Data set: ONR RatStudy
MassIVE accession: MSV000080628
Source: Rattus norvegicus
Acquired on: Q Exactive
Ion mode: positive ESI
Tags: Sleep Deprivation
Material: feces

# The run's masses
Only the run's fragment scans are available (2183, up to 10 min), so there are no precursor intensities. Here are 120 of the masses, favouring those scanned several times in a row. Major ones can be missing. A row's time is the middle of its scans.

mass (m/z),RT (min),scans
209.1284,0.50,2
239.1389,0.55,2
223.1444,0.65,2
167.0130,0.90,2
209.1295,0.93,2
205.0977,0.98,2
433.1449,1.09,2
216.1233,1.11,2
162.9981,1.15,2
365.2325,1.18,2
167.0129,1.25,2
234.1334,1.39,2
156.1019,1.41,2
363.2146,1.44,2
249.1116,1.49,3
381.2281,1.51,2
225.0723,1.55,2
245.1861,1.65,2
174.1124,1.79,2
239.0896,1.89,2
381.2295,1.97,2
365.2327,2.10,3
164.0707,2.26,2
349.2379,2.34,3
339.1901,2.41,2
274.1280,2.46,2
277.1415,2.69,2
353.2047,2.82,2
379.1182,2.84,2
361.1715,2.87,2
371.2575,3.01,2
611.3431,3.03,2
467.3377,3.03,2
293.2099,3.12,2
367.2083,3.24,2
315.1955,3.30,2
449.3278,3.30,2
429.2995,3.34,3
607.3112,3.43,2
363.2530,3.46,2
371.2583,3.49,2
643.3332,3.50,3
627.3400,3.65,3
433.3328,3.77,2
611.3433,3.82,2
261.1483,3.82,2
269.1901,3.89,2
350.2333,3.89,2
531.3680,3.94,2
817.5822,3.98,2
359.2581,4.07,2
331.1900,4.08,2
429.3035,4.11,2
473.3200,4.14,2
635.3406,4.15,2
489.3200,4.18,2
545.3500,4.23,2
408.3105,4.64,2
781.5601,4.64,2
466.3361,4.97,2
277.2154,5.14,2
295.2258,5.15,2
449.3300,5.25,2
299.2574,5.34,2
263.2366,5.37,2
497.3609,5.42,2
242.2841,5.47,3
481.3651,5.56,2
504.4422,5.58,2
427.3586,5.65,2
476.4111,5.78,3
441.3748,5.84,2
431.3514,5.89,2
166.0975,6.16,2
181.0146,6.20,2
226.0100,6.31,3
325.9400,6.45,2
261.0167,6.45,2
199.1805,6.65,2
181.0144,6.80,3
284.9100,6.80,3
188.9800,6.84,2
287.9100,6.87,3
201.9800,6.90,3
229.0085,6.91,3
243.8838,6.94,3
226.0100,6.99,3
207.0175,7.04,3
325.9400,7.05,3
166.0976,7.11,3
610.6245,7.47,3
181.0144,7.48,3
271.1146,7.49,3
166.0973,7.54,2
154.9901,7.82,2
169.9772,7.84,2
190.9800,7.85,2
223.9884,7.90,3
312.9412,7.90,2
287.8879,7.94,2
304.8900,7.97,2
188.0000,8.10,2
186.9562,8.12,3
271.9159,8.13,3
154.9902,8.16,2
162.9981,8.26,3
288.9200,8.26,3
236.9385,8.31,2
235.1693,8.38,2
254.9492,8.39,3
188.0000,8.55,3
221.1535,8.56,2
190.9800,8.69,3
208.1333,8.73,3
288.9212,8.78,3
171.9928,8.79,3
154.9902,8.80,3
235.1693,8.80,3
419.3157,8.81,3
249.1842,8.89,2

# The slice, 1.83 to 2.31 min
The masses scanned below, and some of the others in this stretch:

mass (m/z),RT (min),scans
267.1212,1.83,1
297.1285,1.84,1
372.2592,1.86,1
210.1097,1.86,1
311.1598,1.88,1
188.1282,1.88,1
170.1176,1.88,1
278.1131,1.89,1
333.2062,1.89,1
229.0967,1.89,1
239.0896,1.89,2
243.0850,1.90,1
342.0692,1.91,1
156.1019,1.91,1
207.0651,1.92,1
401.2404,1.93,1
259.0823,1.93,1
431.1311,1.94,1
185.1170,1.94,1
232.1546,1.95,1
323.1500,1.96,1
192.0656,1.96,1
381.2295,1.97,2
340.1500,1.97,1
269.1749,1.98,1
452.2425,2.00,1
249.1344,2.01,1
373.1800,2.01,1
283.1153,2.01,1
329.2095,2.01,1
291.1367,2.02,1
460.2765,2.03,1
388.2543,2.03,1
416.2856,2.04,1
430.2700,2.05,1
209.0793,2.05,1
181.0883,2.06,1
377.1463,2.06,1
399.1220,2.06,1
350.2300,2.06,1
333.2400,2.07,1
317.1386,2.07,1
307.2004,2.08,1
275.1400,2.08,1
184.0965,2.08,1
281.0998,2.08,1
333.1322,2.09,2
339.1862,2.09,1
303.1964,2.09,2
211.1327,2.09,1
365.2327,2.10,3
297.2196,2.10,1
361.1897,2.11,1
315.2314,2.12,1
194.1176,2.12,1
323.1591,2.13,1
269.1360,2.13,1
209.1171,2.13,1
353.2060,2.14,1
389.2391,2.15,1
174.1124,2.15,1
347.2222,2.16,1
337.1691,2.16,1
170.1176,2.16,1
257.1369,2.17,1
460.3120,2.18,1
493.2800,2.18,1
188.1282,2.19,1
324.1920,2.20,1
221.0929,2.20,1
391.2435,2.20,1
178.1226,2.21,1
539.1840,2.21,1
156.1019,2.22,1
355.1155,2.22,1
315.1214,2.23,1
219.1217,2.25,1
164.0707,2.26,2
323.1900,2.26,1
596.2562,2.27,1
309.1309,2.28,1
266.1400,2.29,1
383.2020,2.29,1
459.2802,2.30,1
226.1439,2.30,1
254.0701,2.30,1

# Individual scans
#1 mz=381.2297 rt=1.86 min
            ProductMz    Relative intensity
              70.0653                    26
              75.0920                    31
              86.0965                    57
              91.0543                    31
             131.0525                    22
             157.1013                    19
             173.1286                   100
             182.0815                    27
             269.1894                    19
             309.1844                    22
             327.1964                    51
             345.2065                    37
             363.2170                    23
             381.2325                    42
Low-mass fragments fit 157.1013 C12H13+, 91.0543 C7H7+, 86.0965 C5H12N+, 75.0920 C3H11N2+, 70.0653 C4H8N+. Commonly read as 91.0543 (benzyl or tropylium), 86.0965 (leucine or isoleucine immonium), 70.0653 (proline immonium), though other structures fit.

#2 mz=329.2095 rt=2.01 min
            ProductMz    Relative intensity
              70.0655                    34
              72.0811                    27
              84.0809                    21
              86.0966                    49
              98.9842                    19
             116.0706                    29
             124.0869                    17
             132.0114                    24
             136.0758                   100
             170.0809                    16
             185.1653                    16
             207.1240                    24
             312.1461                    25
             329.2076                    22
Low-mass fragments fit 116.0706 C5H10NO2+, 86.0966 C5H12N+, 84.0809 C5H10N+, 72.0811 C4H10N+, 70.0655 C4H8N+. Commonly read as 86.0966 (leucine or isoleucine immonium), 84.0809 (lysine or pipecolate immonium), 70.0655 (proline immonium), though other structures fit.

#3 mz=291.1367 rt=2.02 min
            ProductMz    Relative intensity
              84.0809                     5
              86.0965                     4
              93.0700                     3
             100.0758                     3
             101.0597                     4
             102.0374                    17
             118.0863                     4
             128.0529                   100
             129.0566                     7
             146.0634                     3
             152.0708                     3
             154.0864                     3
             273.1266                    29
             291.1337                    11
Precursor loses H2O to 273.1266. Candidate ion formulas, none certain: C12H23N2O4S+ 0.85. If right, neutral C12H22N2O4S, [M+H]+. If C12H23N2O4S+: fragment formulas: 273.1266 C12H21N2O3S+, 128.0529 C6H10NS+, 118.0863 C5H12NO2+, 102.0374 C4H8NS+, 101.0597 C5H9O2+, 84.0809 C5H10N+.

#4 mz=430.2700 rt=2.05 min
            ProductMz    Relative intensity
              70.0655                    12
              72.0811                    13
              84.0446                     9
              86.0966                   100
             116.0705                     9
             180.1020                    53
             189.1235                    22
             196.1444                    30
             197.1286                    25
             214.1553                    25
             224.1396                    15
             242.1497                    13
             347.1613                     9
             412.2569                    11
Low-mass fragments fit 116.0705 C5H10NO2+, 86.0966 C5H12N+, 84.0446 C4H6NO+, 72.0811 C4H10N+, 70.0655 C4H8N+. Commonly read as 86.0966 (leucine or isoleucine immonium), though other structures fit. Candidate ion formulas, none certain: C24H36N3O4+ 0.48.

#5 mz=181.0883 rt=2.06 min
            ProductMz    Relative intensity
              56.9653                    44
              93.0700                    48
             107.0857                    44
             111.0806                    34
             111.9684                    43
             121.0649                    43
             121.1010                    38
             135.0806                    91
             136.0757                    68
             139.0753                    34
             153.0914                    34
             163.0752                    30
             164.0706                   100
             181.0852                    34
No annotation.

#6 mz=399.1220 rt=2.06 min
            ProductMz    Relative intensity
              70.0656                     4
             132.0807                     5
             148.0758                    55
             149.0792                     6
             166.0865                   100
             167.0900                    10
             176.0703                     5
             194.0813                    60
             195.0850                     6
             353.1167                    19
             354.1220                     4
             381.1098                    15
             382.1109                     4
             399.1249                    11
Precursor loses CH2O2 to 353.1167. Candidate ion formulas, none certain: C17H23N2O7S+ 0.73. If right, neutral C17H22N2O7S, [M+H]+. If C17H23N2O7S+: assigned product ions: 381.1098 C17H21N2O6S+, 353.1167 C16H21N2O5S+, 194.0813 C10H12NO3+, 176.0703 C10H10NO2+, 166.0865 C9H12NO2+, 148.0758 C9H10NO+, 132.0807 C9H10N+, 70.0656 C4H8N+.

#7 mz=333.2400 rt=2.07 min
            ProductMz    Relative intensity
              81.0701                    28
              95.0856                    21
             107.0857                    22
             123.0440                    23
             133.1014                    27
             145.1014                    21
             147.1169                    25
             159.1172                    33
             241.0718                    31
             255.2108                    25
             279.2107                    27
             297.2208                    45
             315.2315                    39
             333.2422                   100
Low-mass fragments fit 107.0857 C8H11+, 95.0856 C7H11+, 81.0701 C6H9+.

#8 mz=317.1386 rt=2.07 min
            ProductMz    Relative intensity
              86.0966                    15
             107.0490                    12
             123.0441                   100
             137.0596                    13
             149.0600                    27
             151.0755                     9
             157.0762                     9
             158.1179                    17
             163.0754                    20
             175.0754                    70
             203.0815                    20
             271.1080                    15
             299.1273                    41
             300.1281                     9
Precursor loses H2O to 299.1273. Low-mass fragments fit 158.1179 C8H16NO2+, 157.0762 C10H9N2+, 86.0966 C5H12N+. Commonly read as 86.0966 (leucine or isoleucine immonium), though other structures fit. Candidate ion formulas, none certain: C12H22N4O4P+ 0.11.

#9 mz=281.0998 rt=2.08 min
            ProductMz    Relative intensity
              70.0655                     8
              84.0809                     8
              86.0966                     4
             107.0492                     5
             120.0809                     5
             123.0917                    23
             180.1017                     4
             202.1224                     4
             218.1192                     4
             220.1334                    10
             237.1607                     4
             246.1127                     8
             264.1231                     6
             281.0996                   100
Best ion formula, uncertain: C10H21N2O3S2+. The call may need more than this one scan. Estimated probability 0.58.
Candidates for C10H20N2O3S2 [M+H]+, with the chance of each:
H-met-met-oh, CSCCC(N)C(=O)NC(CCSC)C(=O)O, p=0.40
none of these, p=0.60
Peak formulas, by exact mass:
70.0655 C4H8N+
84.0809 C5H10N+
86.0966 C5H12N+
107.0492 C7H7O+
120.0809 C8H10N+
123.0917 C7H11N2+
180.1017 C10H14NO2+
281.0996 precursor

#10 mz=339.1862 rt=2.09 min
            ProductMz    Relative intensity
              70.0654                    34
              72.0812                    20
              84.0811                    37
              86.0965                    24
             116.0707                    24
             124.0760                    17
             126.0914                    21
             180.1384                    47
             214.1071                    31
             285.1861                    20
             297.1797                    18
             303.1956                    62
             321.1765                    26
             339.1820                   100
Precursor loses H2O to 321.1765. Low-mass fragments fit 124.0760 C7H10NO+, 116.0707 C5H10NO2+, 86.0965 C5H12N+, 84.0811 C5H10N+, 72.0812 C4H10N+, 70.0654 C4H8N+. Commonly read as 86.0965 (leucine or isoleucine immonium), 84.0811 (lysine or pipecolate immonium), 70.0654 (proline immonium), though other structures fit.

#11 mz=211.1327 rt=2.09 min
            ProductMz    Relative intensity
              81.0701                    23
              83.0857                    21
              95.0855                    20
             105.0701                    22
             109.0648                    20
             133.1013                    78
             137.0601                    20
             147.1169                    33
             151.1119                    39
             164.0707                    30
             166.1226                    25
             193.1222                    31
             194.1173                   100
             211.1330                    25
Ion C12H19O3+, likely [M+H]+ of C12H18O3; structure open. Estimated probability 0.78.
Candidates for C12H18O3 [M+H]+, with the chance of each:
Jasmonic acid, CCC=CCC1C(=O)CCC1CC(=O)O, p=0.34
Botryosphaerinone, CCC=CCC1CC(=O)CC1CC(=O)O, p=0.05
none of these, p=0.61
Peak formulas, by exact mass:
81.0701 C6H9+
83.0857 C6H11+
95.0855 C7H11+
105.0701 C8H9+
109.0648 C7H9O+
137.0601 C8H9O2+
147.1169 C11H15+
151.1119 C10H15O+
193.1222 C12H17O2+
211.1330 precursor

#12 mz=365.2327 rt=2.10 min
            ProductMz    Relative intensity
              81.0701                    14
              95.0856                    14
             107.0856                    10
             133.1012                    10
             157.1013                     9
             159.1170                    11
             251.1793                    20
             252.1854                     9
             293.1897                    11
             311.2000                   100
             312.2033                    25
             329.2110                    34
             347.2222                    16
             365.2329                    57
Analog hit: 3alpha,6beta,7beta,12alpha-Tetrahydroxy-5beta-cholan-24-oic Acid | CC(CCC(=O)O)C1CCC2C3C(O)C(O)C4CC(O)CCC4(C)C3CC(O)C12C | [M+H-H2O]+ | delta -42.0470 | -C3H6. That gives C21H33O5+. The formula is firmer than the structure.
Peak formulas, by exact mass:
95.0856 C7H11+
157.1013 C12H13+
159.1170 C12H15+
293.1897 C21H25O+
311.2000 C21H27O2+
329.2110 C21H29O3+
365.2329 precursor

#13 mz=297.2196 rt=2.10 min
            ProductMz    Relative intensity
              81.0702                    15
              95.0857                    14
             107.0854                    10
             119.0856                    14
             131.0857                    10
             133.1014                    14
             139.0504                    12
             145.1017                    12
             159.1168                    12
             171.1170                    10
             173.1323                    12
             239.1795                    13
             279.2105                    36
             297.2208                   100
Precursor loses H2O to 279.2105. Low-mass fragments fit 173.1323 C13H17+, 171.1170 C13H15+, 159.1168 C12H15+, 145.1017 C11H13+, 131.0857 C10H11+, 119.0856 C9H11+, 107.0854 C8H11+, 95.0857 C7H11+, 81.0702 C6H9+.

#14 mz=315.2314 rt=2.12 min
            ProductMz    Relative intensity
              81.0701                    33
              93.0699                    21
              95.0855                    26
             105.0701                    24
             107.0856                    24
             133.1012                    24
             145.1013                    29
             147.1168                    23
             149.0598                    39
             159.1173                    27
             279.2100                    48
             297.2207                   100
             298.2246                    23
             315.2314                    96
Precursor loses H2O to 297.2207, 2 H2O to 279.2100. Low-mass fragments fit 159.1173 C12H15+, 147.1168 C11H15+, 145.1013 C11H13+, 107.0856 C8H11+, 105.0701 C8H9+, 95.0855 C7H11+, 93.0699 C7H9+, 81.0701 C6H9+.

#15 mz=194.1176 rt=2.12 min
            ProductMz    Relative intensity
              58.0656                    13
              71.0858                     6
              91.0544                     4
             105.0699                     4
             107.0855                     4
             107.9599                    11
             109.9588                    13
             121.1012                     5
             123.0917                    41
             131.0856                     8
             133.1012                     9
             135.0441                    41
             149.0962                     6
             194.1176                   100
Ion C11H16NO2+, likely [M+H]+ of C11H15NO2; structure open. Estimated probability 0.90.
Candidates for C11H15NO2 [M+H]+, with the chance of each:
1,3-Benzodioxolylbutanamine, CCC(N)Cc1ccc2c(c1)OCO2, p=0.14
CCC(N)Cc1ccc2cc1OCO2, p=0.04
none of these, p=0.82
Peak formulas, by exact mass:
58.0656 C3H8N+
71.0858 C5H11+
91.0544 C7H7+
105.0699 C8H9+
107.0855 C8H11+
131.0856 C10H11+
135.0441 C8H7O2+
149.0962 C10H13O+
194.1176 precursor

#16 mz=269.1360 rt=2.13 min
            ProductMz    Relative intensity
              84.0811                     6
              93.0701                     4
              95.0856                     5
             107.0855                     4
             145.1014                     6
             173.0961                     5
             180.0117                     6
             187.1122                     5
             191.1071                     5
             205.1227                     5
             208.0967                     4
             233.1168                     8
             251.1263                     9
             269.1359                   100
Precursor loses H2O to 251.1263. Low-mass fragments fit 145.1014 C11H13+, 107.0855 C8H11+, 95.0856 C7H11+, 93.0701 C7H9+, 84.0811 C5H10N+. Commonly read as 84.0811 (lysine or pipecolate immonium), though other structures fit.

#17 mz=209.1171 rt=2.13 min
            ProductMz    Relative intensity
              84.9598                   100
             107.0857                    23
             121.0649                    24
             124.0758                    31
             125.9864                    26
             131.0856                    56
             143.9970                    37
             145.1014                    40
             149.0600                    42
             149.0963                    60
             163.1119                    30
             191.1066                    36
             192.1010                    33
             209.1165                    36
Precursor loses H2O to 191.1066, CH2O2 to 163.1119, C2H4O2 to 149.0963, CH2O2 + H2O to 145.1014. Low-mass fragments fit 145.1014 C11H13+, 131.0856 C10H11+, 107.0857 C8H11+.

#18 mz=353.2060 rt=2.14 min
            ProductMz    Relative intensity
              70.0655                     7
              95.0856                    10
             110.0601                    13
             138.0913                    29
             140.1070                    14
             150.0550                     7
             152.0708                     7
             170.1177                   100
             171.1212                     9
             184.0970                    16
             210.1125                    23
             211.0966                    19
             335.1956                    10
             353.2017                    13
Candidate ion formulas, none certain: C18H29N2O5+ 0.83. If right, neutral C18H28N2O5, [M+H]+. If C18H29N2O5+: assigned ions: 335.1956 C18H27N2O4+, 211.0966 C11H15O4+, 210.1125 C11H16NO3+, 184.0970 C9H14NO3+, 170.1177 C9H16NO2+, 152.0708 C8H10NO2+, 150.0550 C8H8NO2+, 140.1070 C8H14NO+, 138.0913 C8H12NO+, 110.0601 C6H8NO+, 95.0856 C7H11+, 70.0655 C4H8N+.

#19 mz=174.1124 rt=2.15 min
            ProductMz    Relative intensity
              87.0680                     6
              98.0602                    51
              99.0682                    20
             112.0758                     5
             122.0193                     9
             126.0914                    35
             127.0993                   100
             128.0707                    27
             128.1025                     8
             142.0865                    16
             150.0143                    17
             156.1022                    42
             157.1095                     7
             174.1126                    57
Ion C8H16NO3+, likely [M+H]+ of C8H15NO3; structure open. Estimated probability 0.77.
Peak formulas, by exact mass:
98.0602 C5H8NO+
112.0758 C6H10NO+
126.0914 C7H12NO+
128.0707 C6H10NO2+
142.0865 C7H12NO2+
156.1022 C8H14NO2+
174.1126 precursor

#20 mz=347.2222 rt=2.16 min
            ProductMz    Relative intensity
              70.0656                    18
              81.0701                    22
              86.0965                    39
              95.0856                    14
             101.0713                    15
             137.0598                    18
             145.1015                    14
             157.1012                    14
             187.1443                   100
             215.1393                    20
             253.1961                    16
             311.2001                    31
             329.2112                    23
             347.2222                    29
Precursor loses H2O to 329.2112, 2 H2O to 311.2001. Low-mass fragments fit 157.1012 C12H13+, 145.1015 C11H13+, 101.0713 C4H9N2O+, 95.0856 C7H11+, 86.0965 C5H12N+, 81.0701 C6H9+, 70.0656 C4H8N+. Commonly read as 86.0965 (leucine or isoleucine immonium), 70.0656 (proline immonium), though other structures fit.

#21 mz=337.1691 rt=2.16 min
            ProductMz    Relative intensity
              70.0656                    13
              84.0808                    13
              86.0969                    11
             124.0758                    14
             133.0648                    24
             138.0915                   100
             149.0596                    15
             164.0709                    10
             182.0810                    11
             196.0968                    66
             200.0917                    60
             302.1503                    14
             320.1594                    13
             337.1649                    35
Low-mass fragments fit 86.0969 C5H12N+, 84.0808 C5H10N+, 70.0656 C4H8N+.

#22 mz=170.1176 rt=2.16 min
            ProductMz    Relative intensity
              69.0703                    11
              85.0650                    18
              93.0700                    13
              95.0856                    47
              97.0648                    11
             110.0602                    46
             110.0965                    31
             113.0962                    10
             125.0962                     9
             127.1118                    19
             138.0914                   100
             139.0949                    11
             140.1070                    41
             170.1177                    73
Ion C9H16NO2+, likely [M+H]+ of C9H15NO2; structure open. Estimated probability 0.84.
Peak formulas, by exact mass:
69.0703 C5H9+
85.0650 C5H9O+
93.0700 C7H9+
95.0856 C7H11+
97.0648 C6H9O+
110.0602 C6H8NO+
110.0965 C7H12N+
113.0962 C7H13O+
125.0962 C8H13O+
127.1118 C8H15O+
138.0914 C8H12NO+
140.1070 C8H14NO+
170.1177 precursor

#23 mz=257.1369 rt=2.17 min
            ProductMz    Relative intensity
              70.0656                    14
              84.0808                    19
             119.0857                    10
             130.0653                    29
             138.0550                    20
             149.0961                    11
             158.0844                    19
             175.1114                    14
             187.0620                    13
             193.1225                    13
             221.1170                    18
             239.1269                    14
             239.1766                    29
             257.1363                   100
Precursor loses H2O to 239.1269, 2 H2O to 221.1170. Low-mass fragments fit 130.0653 C9H8N+, 119.0857 C9H11+, 84.0808 C5H10N+, 70.0656 C4H8N+. Commonly read as 130.0653 (indole methylene), 84.0808 (lysine or pipecolate immonium), 70.0656 (proline immonium), though other structures fit.

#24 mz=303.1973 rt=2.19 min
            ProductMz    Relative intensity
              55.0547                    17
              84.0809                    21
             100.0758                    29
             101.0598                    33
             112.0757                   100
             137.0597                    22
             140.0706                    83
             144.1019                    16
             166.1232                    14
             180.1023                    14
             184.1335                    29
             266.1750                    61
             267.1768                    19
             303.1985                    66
Low-mass fragments fit 84.0809 C5H10N+, 55.0547 C4H7+. Commonly read as 84.0809 (lysine or pipecolate immonium), though other structures fit.

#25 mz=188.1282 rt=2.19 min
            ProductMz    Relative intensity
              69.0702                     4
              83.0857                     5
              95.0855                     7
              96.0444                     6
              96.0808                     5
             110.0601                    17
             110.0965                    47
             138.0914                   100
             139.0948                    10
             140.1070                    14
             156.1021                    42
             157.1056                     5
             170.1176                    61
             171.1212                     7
Ion C9H18NO3+, likely [M+H]+ of C9H17NO3; structure open. Estimated probability 0.99.
Peak formulas, by exact mass:
69.0702 C5H9+
83.0857 C6H11+
95.0855 C7H11+
96.0444 C5H6NO+
96.0808 C6H10N+
110.0601 C6H8NO+
110.0965 C7H12N+
138.0914 C8H12NO+
140.1070 C8H14NO+
156.1021 C8H14NO2+
170.1176 C9H16NO2+

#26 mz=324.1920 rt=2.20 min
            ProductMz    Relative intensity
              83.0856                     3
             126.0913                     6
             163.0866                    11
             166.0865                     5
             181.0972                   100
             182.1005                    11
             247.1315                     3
Candidate ion formulas, none certain: C16H26N3O4+ 0.28.

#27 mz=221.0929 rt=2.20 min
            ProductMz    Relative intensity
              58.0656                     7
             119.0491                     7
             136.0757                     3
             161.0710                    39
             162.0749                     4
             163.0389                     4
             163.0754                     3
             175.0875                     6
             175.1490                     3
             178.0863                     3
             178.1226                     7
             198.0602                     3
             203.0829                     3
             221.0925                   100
Ion C11H13N2O3+, likely [M+H]+ of C11H12N2O3; structure open. Estimated probability 0.82.
Peak formulas, by exact mass:
58.0656 C3H8N+
119.0491 C8H7O+
136.0757 C8H10NO+
161.0710 C9H9N2O+
163.0389 C9H7O3+
163.0754 C10H11O2+
175.0875 C10H11N2O+
178.0863 C10H12NO2+
203.0829 C11H11N2O2+
221.0925 precursor

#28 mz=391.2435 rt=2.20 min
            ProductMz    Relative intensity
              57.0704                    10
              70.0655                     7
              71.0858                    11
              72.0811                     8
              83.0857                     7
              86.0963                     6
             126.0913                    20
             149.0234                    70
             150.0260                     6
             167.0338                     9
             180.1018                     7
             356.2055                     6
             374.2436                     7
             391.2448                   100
Low-mass fragments fit 86.0963 C5H12N+, 83.0857 C6H11+, 72.0811 C4H10N+, 71.0858 C5H11+, 70.0655 C4H8N+, 57.0704 C4H9+.

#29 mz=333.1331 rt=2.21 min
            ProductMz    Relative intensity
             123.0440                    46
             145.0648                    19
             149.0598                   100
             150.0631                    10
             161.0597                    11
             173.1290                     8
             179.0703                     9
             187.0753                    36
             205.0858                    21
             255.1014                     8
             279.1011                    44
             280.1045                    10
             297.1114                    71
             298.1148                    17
Composition C18H21O6+; not identified further. Estimated probability 1.00.
Peak formulas, by exact mass:
123.0440 C7H7O2+
145.0648 C10H9O+
149.0598 C9H9O2+
161.0597 C10H9O2+
179.0703 C10H11O3+
187.0753 C12H11O2+
205.0858 C12H13O3+
255.1014 C16H15O3+
279.1011 C18H15O3+
297.1114 C18H17O4+

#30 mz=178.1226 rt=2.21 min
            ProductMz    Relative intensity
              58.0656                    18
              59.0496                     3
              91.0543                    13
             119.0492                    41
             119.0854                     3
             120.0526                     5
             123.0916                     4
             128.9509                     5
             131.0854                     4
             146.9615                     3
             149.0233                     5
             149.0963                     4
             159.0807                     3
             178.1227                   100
Tentatively trimethyl(phenacyl)azanium, C[N+](C)(C)CC(=O)c1ccccc1 (C11H16NO, [M]+). Estimated probability 0.59.
Candidates for C11H16NO [M]+, with the chance of each:
trimethyl(phenacyl)azanium, C[N+](C)(C)CC(=O)c1ccccc1, p=0.59
none of these, p=0.41
Peak formulas, by exact mass:
58.0656 C3H8N+
59.0496 C3H7O+
91.0543 C7H7+
119.0492 C8H7O+
119.0854 C9H11+
131.0854 C10H11+
149.0963 C10H13O+
178.1227 precursor

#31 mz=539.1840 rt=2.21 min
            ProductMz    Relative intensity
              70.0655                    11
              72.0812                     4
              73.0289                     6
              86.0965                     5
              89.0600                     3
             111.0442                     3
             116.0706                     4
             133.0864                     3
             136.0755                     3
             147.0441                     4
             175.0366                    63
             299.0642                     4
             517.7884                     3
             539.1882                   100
Low-mass fragments fit 116.0706 C5H10NO2+, 86.0965 C5H12N+, 73.0289 C3H5O2+, 72.0812 C4H10N+, 70.0655 C4H8N+. Commonly read as 70.0655 (proline immonium), though other structures fit.

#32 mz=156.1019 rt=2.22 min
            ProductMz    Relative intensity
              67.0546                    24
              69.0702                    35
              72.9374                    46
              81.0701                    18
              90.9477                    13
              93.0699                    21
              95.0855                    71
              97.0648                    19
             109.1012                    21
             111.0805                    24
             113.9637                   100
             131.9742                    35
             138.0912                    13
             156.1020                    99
Composition C8H14NO2+; not identified further. Estimated probability 0.92.
Peak formulas, by exact mass:
67.0546 C5H7+
69.0702 C5H9+
81.0701 C6H9+
93.0699 C7H9+
95.0855 C7H11+
97.0648 C6H9O+
111.0805 C7H11O+
138.0912 C8H12NO+
156.1020 precursor

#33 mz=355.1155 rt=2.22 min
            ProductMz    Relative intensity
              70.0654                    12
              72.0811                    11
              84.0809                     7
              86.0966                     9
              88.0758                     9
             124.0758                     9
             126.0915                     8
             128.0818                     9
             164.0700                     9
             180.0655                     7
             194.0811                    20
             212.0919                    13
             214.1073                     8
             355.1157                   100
Low-mass fragments fit 88.0758 C4H10NO+, 86.0966 C5H12N+, 84.0809 C5H10N+, 72.0811 C4H10N+, 70.0654 C4H8N+. Commonly read as 86.0966 (leucine or isoleucine immonium), 84.0809 (lysine or pipecolate immonium), 70.0654 (proline immonium), though other structures fit.

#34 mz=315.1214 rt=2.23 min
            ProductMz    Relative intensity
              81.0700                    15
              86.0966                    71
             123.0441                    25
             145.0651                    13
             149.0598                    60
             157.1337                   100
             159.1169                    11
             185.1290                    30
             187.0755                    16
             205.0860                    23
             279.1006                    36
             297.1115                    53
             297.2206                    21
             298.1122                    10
Precursor loses H2O to 297.1115, 2 H2O to 279.1006. Low-mass fragments fit 159.1169 C12H15+, 86.0966 C5H12N+, 81.0700 C6H9+. Commonly read as 86.0966 (leucine or isoleucine immonium), though other structures fit. Candidate ion formulas, none certain: C13H20ClN4O3+ 0.10.

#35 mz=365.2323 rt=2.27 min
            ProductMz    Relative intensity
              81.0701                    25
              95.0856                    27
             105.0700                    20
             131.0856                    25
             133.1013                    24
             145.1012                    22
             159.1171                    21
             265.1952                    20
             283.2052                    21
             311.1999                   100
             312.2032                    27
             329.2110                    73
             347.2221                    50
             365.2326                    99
Ion C21H33O5+, likely [M+H]+ of C21H32O5; structure open. Estimated probability 0.84.
Candidates for C21H32O5 [M+H]+, with the chance of each:
3a,11b,21-Trihydroxy-20-oxo-5b-pregnan-18-al, CC12CCC(O)CC1CCC1C2C(O)CC2(C=O)C(C(=O)CO)CCC12, p=0.27
Tetrahydrocortisone, CC12CCC(O)CC1CCC1C2C(=O)CC2(C)C1CCC2(O)C(=O)CO, p=0.16
Tetrahydroaldosterone, CC12CCC(O)CC1CCC1C2C2CC3(C(O)O2)C(C(=O)CO)CCC13, p=0.05
none of these, p=0.52
Peak formulas, by exact mass:
81.0701 C6H9+
95.0856 C7H11+
105.0700 C8H9+
131.0856 C10H11+
145.1012 C11H13+
159.1171 C12H15+
265.1952 C20H25+
283.2052 C20H27O+
311.1999 C21H27O2+
329.2110 C21H29O3+
347.2221 C21H31O4+
365.2326 precursor

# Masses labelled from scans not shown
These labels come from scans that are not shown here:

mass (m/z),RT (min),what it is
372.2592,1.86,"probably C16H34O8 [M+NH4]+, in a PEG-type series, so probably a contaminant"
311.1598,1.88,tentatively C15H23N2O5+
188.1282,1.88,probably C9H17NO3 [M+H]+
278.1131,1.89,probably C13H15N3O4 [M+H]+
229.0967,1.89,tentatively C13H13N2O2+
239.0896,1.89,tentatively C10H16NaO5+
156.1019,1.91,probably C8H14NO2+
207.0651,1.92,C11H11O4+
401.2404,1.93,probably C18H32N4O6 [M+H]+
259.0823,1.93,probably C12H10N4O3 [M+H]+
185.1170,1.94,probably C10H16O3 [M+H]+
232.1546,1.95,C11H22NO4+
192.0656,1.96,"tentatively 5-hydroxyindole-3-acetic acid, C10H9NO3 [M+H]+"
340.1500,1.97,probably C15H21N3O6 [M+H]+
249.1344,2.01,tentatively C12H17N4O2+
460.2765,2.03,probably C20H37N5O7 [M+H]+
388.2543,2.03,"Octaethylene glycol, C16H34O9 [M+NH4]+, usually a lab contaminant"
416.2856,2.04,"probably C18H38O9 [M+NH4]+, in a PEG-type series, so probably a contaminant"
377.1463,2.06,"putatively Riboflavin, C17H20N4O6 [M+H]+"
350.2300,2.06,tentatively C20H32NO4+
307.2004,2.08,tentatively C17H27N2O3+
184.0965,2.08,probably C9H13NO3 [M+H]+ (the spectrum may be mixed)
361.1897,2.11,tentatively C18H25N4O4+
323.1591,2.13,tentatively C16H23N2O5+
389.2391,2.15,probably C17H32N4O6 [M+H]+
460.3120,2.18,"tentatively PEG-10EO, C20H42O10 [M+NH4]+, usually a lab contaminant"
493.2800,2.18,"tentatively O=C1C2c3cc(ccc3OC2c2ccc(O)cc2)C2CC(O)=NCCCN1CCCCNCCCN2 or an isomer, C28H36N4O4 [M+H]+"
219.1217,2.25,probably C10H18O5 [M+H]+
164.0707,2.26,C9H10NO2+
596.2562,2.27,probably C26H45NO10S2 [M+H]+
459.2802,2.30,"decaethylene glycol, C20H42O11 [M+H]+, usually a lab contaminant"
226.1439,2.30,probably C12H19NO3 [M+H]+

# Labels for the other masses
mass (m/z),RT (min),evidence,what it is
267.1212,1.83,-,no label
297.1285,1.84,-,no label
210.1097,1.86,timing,probably [M+Na]+ of the molecule that gives 188.1282 (C9H17NO3)
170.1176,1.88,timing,probably [M+H-H2O]+ of the molecule that gives 188.1282 (C9H17NO3)
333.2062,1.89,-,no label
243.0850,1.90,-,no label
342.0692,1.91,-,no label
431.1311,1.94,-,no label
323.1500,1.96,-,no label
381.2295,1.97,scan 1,no label
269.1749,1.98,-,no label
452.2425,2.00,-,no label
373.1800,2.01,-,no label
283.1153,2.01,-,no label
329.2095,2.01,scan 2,no label
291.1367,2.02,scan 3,no label
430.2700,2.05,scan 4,no label
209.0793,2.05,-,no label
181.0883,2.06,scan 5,no label
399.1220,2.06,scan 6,no label
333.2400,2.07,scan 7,no label
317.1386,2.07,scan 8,no label
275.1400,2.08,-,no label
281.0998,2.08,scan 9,tentatively C10H21N2O3S2+
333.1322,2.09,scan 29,C18H21O6+
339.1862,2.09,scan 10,no label
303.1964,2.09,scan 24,no label
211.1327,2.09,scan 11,probably C12H18O3 [M+H]+
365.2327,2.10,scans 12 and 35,probably C21H32O5 [M+H]+
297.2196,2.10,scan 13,no label
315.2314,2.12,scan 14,no label
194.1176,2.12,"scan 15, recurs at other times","probably C11H15NO2 [M+H]+ (perhaps background, or a peak's tail)"
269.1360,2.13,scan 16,no label
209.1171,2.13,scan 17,no label
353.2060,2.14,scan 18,no label
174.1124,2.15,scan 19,probably C8H15NO3 [M+H]+
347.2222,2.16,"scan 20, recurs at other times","no label (perhaps background, or a peak's tail)"
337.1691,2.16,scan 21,no label
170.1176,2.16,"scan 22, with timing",probably [M+H-H2O]+ of the molecule that gives 188.1282 (C9H17NO3)
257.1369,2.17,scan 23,no label
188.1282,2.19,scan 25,probably C9H17NO3 [M+H]+
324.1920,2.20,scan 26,no label
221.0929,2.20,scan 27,probably C11H12N2O3 [M+H]+
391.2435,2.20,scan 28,no label
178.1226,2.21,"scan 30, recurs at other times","tentatively trimethyl(phenacyl)azanium, C11H16NO [M]+ (perhaps background, or a peak's tail)"
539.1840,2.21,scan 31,no label
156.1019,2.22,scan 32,C8H14NO2+
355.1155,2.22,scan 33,no label
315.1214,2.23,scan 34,no label
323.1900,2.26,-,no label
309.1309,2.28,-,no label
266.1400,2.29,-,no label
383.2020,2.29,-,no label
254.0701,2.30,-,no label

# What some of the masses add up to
- At 1.88 min, 3 masses probably come from one molecule, C9H17NO3: 188.1282 [M+H]+, 210.1097 [M+Na]+ and 170.1176 [M+H-H2O]+.
- At 2.19 min, 2 masses probably come from one molecule, C9H17NO3: 188.1282 [M+H]+ and 170.1176 [M+H-H2O]+.